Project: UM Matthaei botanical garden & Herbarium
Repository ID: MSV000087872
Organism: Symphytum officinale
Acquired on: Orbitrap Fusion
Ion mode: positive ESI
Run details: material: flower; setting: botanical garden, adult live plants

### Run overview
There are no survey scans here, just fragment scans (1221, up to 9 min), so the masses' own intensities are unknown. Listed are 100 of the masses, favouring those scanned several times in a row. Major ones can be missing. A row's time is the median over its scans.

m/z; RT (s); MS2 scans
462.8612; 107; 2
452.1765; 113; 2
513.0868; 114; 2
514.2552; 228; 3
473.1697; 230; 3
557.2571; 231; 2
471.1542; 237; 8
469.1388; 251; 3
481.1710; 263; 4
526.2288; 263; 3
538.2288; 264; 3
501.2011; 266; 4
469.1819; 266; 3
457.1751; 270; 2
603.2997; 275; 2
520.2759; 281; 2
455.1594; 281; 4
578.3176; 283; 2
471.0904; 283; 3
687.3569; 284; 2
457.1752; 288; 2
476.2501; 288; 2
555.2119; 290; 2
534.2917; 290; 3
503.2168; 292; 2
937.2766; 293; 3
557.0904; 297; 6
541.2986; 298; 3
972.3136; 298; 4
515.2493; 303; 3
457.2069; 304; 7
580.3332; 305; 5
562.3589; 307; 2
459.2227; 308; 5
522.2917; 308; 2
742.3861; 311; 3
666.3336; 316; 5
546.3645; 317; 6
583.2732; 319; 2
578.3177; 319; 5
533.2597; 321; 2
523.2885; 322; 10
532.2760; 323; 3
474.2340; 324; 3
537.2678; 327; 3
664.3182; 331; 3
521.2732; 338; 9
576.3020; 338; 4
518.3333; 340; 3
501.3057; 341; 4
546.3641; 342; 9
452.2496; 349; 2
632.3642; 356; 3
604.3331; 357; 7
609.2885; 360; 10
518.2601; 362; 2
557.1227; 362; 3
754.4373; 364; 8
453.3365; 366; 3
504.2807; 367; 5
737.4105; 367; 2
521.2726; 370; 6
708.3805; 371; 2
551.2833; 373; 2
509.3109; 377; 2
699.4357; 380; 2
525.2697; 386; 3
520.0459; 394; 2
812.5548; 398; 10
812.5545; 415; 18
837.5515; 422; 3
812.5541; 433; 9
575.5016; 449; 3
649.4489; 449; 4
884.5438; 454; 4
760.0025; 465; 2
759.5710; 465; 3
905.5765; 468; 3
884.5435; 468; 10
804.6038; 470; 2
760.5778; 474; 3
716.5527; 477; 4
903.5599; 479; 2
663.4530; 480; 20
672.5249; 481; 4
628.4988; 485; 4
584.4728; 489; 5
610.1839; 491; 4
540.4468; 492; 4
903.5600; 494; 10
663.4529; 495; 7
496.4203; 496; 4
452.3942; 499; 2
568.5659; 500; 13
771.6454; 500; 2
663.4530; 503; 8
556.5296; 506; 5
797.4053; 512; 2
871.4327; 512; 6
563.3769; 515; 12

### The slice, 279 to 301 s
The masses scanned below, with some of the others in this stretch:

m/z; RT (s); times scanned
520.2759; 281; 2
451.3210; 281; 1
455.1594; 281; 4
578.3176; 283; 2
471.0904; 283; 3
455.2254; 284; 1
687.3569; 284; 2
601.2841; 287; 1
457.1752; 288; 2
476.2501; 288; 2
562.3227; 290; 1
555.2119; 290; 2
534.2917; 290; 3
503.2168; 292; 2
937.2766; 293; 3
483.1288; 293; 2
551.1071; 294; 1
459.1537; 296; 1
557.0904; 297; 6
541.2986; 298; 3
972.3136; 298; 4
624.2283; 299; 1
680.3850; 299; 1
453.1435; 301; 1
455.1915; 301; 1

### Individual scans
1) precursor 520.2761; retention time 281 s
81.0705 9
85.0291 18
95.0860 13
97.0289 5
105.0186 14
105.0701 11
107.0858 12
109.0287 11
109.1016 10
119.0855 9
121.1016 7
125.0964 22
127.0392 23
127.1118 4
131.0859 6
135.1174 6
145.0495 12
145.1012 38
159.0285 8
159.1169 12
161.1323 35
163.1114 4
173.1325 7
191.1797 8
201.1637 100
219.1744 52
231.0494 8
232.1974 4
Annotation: C24H42NO11+; most likely C24H38O11 as [M+NH4]+. No structure assigned.
Fragment ions: 81.0705 = C6H9+; 85.0291 = C4H5O2+; 95.0860 = C7H11+; 97.0289 = C5H5O2+; 105.0186 = C3H5O4+; 105.0701 = C8H9+; 107.0858 = C8H11+; 109.0287 = C6H5O2+; 109.1016 = C8H13+; 119.0855 = C9H11+; 121.1016 = C9H13+; 125.0964 = C8H13O+; 127.0392 = C6H7O3+; 127.1118 = C8H15O+; 131.0859 = C10H11+; 135.1174 = C10H15+; 145.0495 = C6H9O4+; 145.1012 = C11H13+; 159.0285 = C6H7O5+; 159.1169 = C12H15+; 161.1323 = C12H17+; 163.1114 = C11H15O+; 173.1325 = C13H17+; 191.1797 = C14H23+; 201.1637 = C15H21+; 219.1744 = C15H23O+; 231.0494 = C9H11O7+

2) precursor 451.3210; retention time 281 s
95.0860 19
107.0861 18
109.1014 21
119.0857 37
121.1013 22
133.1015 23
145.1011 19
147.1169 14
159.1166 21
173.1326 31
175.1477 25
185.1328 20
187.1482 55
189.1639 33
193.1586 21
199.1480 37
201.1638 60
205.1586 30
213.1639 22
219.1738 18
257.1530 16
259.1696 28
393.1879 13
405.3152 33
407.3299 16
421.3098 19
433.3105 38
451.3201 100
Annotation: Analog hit: Betulonic acid | C=C(C)C1CCC2(C(=O)O)CCC3(C)C(CCC4C5(C)CCC(=O)C(C)(C)C5CCC43C)C12 | [M+H]+ | delta -4.0313 | -H4. Formula C30H42O3, [M+H]+. The formula is firmer than the structure.
Fragment ions: 95.0860 = C7H11+; 107.0861 = C8H11+; 109.1014 = C8H13+; 119.0857 = C9H11+; 121.1013 = C9H13+; 133.1015 = C10H13+; 145.1011 = C11H13+; 147.1169 = C11H15+; 159.1166 = C12H15+; 173.1326 = C13H17+; 175.1477 = C13H19+; 185.1328 = C14H17+; 187.1482 = C14H19+; 189.1639 = C14H21+; 199.1480 = C15H19+; 201.1638 = C15H21+; 213.1639 = C16H21+; 259.1696 = C17H23O2+; 405.3152 = C29H41O+; 433.3105 = C30H41O2+; 451.3201 = C30H43O3+ (precursor)

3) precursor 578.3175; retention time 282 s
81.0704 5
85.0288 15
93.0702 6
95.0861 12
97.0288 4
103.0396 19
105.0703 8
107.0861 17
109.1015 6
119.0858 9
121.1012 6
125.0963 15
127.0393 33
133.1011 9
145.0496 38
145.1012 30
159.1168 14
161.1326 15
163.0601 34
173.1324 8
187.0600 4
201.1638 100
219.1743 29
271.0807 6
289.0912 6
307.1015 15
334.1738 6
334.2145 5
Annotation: C27H48NO12+; most likely C27H44O12 as [M+NH4]+. No structure assigned.
Fragment ions: 81.0704 = C6H9+; 85.0288 = C4H5O2+; 93.0702 = C7H9+; 95.0861 = C7H11+; 97.0288 = C5H5O2+; 103.0396 = C4H7O3+; 105.0703 = C8H9+; 107.0861 = C8H11+; 109.1015 = C8H13+; 119.0858 = C9H11+; 121.1012 = C9H13+; 125.0963 = C8H13O+; 127.0393 = C6H7O3+; 133.1011 = C10H13+; 145.0496 = C6H9O4+; 145.1012 = C11H13+; 159.1168 = C12H15+; 161.1326 = C12H17+; 163.0601 = C6H11O5+; 173.1324 = C13H17+; 187.0600 = C8H11O5+; 201.1638 = C15H21+; 219.1743 = C15H23O+; 271.0807 = C12H15O7+; 289.0912 = C12H17O8+; 307.1015 = C12H19O9+

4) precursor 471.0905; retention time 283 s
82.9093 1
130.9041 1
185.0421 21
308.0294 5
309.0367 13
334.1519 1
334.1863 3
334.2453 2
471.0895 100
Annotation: Likely Kaempferol-3-O-glucoside, O=c1c(OC2OC(CO)C(O)C(O)C2O)c(-c2ccc(O)cc2)oc2cc(O)cc(O)c12 or a close isomer (C21H20O11, [M+Na]+).
Fragment ions: 185.0421 = C6H10NaO5+; 308.0294 = C15H9NaO6+•; 309.0367 = C15H10NaO6+; 471.0895 = C21H20NaO11+ (precursor)

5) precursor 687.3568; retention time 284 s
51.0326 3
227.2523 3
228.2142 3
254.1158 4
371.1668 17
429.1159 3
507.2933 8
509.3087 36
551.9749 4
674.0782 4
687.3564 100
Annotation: C32H56NaO14+; most likely C32H56O14 as [M+Na]+. No structure assigned. Class: Prenol lipids.
Candidates for C32H56O14 [M+Na]+, with the chance of each: C=CC(C)(CCC=C(C)CC(O)C=C(C)CCC(OC1OC(CO)C(O)C(O)C1O)C(C)(C)O)OC1OC(CO)C(O)C(O)C1O (in silico), p=0.15; none of these, p=0.85
Fragment ions: 254.1158 = C13H18O5+•; 371.1668 = C16H28NaO8+; 507.2933 = C26H44NaO8+; 687.3564 = C32H56NaO14+ (precursor)

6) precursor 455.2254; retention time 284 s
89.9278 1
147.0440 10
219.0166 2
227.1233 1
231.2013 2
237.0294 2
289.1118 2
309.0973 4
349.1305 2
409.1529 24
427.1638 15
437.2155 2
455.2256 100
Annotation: Composition C21H36NaO9+; not identified further. A better scan would help confirm this.

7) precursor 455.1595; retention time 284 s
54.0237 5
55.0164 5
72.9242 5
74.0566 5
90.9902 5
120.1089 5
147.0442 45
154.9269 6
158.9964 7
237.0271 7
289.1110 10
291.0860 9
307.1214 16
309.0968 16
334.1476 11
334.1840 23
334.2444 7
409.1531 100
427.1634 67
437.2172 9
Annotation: Precursor loses CO to 427.1634, CH2O2 to 409.1531. Ranked ion formulas (unconfirmed): C19H27N4O7S+, score 0.33. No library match.

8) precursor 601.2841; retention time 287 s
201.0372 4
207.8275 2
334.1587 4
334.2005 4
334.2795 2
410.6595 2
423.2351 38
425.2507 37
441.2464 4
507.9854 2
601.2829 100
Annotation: C27H46NaO13+; most likely C27H46O13 as [M+Na]+. No structure assigned.
Fragment ions: 201.0372 = C6H10NaO6+; 423.2351 = C21H36NaO7+; 425.2507 = C21H38NaO7+; 601.2829 = C27H46NaO13+ (precursor)

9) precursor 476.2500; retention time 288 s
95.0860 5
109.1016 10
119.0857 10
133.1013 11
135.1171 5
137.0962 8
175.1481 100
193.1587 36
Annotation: C22H38NO10+; most likely C22H34O10 as [M+NH4]+. No structure assigned.
Candidates for C22H34O10 [M+NH4]+, with the chance of each: CC1=CC(=O)CC(C)(C)C1CCC(C)OC1OC(COC(=O)CC(=O)O)C(O)C(O)C1O, p=0.26; none of these, p=0.74
Fragment ions: 95.0860 = C7H11+; 109.1016 = C8H13+; 119.0857 = C9H11+; 133.1013 = C10H13+; 135.1171 = C10H15+; 137.0962 = C9H13O+; 175.1481 = C13H19+; 193.1587 = C13H21O+

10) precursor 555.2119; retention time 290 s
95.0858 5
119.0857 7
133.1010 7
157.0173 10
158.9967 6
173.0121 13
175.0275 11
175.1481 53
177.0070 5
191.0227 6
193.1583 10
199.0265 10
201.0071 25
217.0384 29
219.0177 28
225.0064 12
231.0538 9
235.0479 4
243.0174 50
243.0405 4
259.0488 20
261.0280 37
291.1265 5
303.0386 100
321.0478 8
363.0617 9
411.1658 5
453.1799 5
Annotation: Low-mass fragments fit 133.1010 C10H13+, 119.0857 C9H11+, 95.0858 C7H11+. Formula: undetermined. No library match.

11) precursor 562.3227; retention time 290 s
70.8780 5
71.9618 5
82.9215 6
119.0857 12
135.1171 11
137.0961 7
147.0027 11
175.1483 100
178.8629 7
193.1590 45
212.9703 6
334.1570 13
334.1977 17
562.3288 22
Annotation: C27H48NO11+; most likely C27H44O11 as [M+NH4]+. No structure assigned.
Fragment ions: 119.0857 = C9H11+; 135.1171 = C10H15+; 137.0961 = C9H13O+; 175.1483 = C13H19+; 193.1590 = C13H21O+; 562.3288 = C27H48NO11+ (precursor)

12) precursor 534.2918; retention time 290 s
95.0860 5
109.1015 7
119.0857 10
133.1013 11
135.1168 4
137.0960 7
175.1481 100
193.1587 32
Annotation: C25H44NO11+; most likely C25H40O11 as [M+NH4]+. No structure assigned.
Fragment ions: 95.0860 = C7H11+; 109.1015 = C8H13+; 119.0857 = C9H11+; 133.1013 = C10H13+; 135.1168 = C10H15+; 137.0960 = C9H13O+; 175.1481 = C13H19+; 193.1587 = C13H21O+

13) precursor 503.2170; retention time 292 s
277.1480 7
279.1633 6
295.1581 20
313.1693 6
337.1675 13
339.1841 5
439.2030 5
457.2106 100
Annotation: Precursor loses CH2O2 to 457.2106. Ranked ion formulas (unconfirmed): C21H35N4O8S+, score 0.09. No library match.

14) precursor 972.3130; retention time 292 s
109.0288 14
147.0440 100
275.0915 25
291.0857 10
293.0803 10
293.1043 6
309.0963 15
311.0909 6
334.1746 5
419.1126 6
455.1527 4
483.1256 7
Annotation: Ion formula probably C46H54NO22+.
Fragment ions: 109.0288 = C6H5O2+; 147.0440 = C9H7O2+; 275.0915 = C15H15O5+; 291.0857 = C15H15O6+; 293.0803 = C18H13O4+; 309.0963 = C15H17O7+; 311.0909 = C18H15O5+; 419.1126 = C24H19O7+

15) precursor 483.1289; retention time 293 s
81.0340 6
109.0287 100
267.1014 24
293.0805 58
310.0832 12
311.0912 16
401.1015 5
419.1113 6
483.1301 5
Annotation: Ion formula probably C25H23O10+.
Fragment ions: 81.0340 = C5H5O+; 109.0287 = C6H5O2+; 267.1014 = C17H15O3+; 293.0805 = C18H13O4+; 310.0832 = C18H14O5+•; 311.0912 = C18H15O5+; 401.1015 = C24H17O6+; 419.1113 = C24H19O7+; 483.1301 = C25H23O10+ (precursor)

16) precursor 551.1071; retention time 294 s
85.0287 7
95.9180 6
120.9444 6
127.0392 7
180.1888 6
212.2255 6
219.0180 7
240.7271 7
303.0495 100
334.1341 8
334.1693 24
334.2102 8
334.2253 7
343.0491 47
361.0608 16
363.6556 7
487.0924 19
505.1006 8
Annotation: Precursor loses CH2O2 + H2O to 487.0924. Low-mass fragments fit 127.0392 C6H7O3+, 85.0287 C4H5O2+. Formula: undetermined. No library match.

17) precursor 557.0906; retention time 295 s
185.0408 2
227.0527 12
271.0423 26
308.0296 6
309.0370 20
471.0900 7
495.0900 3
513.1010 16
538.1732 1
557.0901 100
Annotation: C24H22NaO14+; most likely C24H22O14 as [M+Na]+. No structure assigned.
Candidates for C24H22O14 [M+Na]+, with the chance of each: UNII-Y21Y84KXUM, O=C(O)CC(=O)OCC1OC(Oc2c(-c3ccc(O)cc3)oc3cc(O)cc(O)c3c2=O)C(O)C(O)C1O, p=0.49; O=C(O)CC(=O)OC1C(O)C(CO)OC(Oc2c(-c3ccc(O)cc3)oc3cc(O)cc(O)c3c2=O)C1O, p=0.13; O=C(O)CC(=O)OC1C(CO)OC(Oc2c(-c3ccc(O)cc3)oc3cc(O)cc(O)c3c2=O)C(O)C1O, p=0.11; none of these, p=0.27
Fragment ions: 227.0527 = C8H12NaO6+; 271.0423 = C9H12NaO8+; 308.0296 = C15H9NaO6+•; 309.0370 = C15H10NaO6+; 471.0900 = C21H20NaO11+; 495.0900 = C23H20NaO11+; 513.1010 = C23H22NaO12+; 557.0901 = C24H22NaO14+ (precursor)

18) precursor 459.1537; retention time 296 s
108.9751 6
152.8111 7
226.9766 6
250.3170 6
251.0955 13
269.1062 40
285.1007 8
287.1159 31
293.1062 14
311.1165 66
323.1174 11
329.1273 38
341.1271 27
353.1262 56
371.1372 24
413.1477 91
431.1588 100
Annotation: Precursor loses CO to 431.1588, CH2O2 to 413.1477. Ranked ion formulas (unconfirmed): C18H27N4O8S+, score 0.18. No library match.

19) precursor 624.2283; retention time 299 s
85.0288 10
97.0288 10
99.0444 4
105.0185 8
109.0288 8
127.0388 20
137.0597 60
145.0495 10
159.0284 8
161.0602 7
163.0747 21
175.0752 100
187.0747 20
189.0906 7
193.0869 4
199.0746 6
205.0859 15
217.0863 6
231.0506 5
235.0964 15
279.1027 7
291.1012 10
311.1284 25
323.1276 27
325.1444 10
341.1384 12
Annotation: C29H38NO14+; most likely C29H34O14 as [M+NH4]+. No structure assigned. Class: Lignan glycosides.
Candidates for C29H34O14 [M+NH4]+, with the chance of each: COc1cc(C2OCC3C(c4ccc(OC5OC(COC(=O)CC(=O)O)C(O)C(O)C5O)c(OC)c4)OCC23)ccc1O (in silico), p=0.15; none of these, p=0.85
Fragment ions: 85.0288 = C4H5O2+; 97.0288 = C5H5O2+; 99.0444 = C5H7O2+; 105.0185 = C3H5O4+; 109.0288 = C6H5O2+; 127.0388 = C6H7O3+; 137.0597 = C8H9O2+; 145.0495 = C6H9O4+; 159.0284 = C6H7O5+; 161.0602 = C10H9O2+; 163.0747 = C10H11O2+; 175.0752 = C11H11O2+; 187.0747 = C12H11O2+; 189.0906 = C12H13O2+; 193.0869 = C11H13O3+; 199.0746 = C13H11O2+; 205.0859 = C12H13O3+; 217.0863 = C13H13O3+; 231.0506 = C9H11O7+; 235.0964 = C13H15O4+; 279.1027 = C18H15O3+; 291.1012 = C19H15O3+; 311.1284 = C19H19O4+; 323.1276 = C20H19O4+; 325.1444 = C20H21O4+; 341.1384 = C20H21O5+

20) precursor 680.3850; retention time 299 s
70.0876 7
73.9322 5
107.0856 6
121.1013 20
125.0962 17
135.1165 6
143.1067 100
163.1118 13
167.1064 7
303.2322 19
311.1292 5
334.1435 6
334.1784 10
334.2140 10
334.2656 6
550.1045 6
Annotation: C32H58NO14+; most likely C32H54O14 as [M+NH4]+. No structure assigned.
Fragment ions: 107.0856 = C8H11+; 121.1013 = C9H13+; 125.0962 = C8H13O+; 135.1165 = C10H15+; 143.1067 = C8H15O2+; 163.1118 = C11H15O+; 167.1064 = C10H15O2+; 303.2322 = C20H31O2+; 311.1292 = C19H19O4+; 334.1435 = C21H20NO3+; 334.1784 = C19H26O5+•

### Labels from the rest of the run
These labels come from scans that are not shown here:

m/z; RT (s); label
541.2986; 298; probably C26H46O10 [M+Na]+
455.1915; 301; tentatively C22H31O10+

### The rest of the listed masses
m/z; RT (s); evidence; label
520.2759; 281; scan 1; probably C24H38O11 [M+NH4]+
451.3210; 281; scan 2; probably C30H42O3 [M+H]+
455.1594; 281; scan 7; no label
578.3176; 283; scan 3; probably C27H44O12 [M+NH4]+
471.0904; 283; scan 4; likely Kaempferol-3-O-glucoside or an isomer, C21H20O11 [M+Na]+
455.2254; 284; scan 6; probably C21H36NaO9+
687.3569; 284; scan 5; probably C32H56O14 [M+Na]+
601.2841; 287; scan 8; probably C27H46O13 [M+Na]+
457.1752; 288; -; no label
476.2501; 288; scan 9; probably C22H34O10 [M+NH4]+
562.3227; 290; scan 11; probably C27H44O11 [M+NH4]+
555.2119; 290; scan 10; no label
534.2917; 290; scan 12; probably C25H40O11 [M+NH4]+
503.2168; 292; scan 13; no label
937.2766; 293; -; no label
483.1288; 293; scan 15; tentatively C25H23O10+
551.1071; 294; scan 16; no label
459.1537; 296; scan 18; no label
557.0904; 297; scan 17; probably C24H22O14 [M+Na]+
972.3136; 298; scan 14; tentatively C46H54NO22+
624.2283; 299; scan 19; probably C29H34O14 [M+NH4]+
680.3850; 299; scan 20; probably C32H54O14 [M+NH4]+
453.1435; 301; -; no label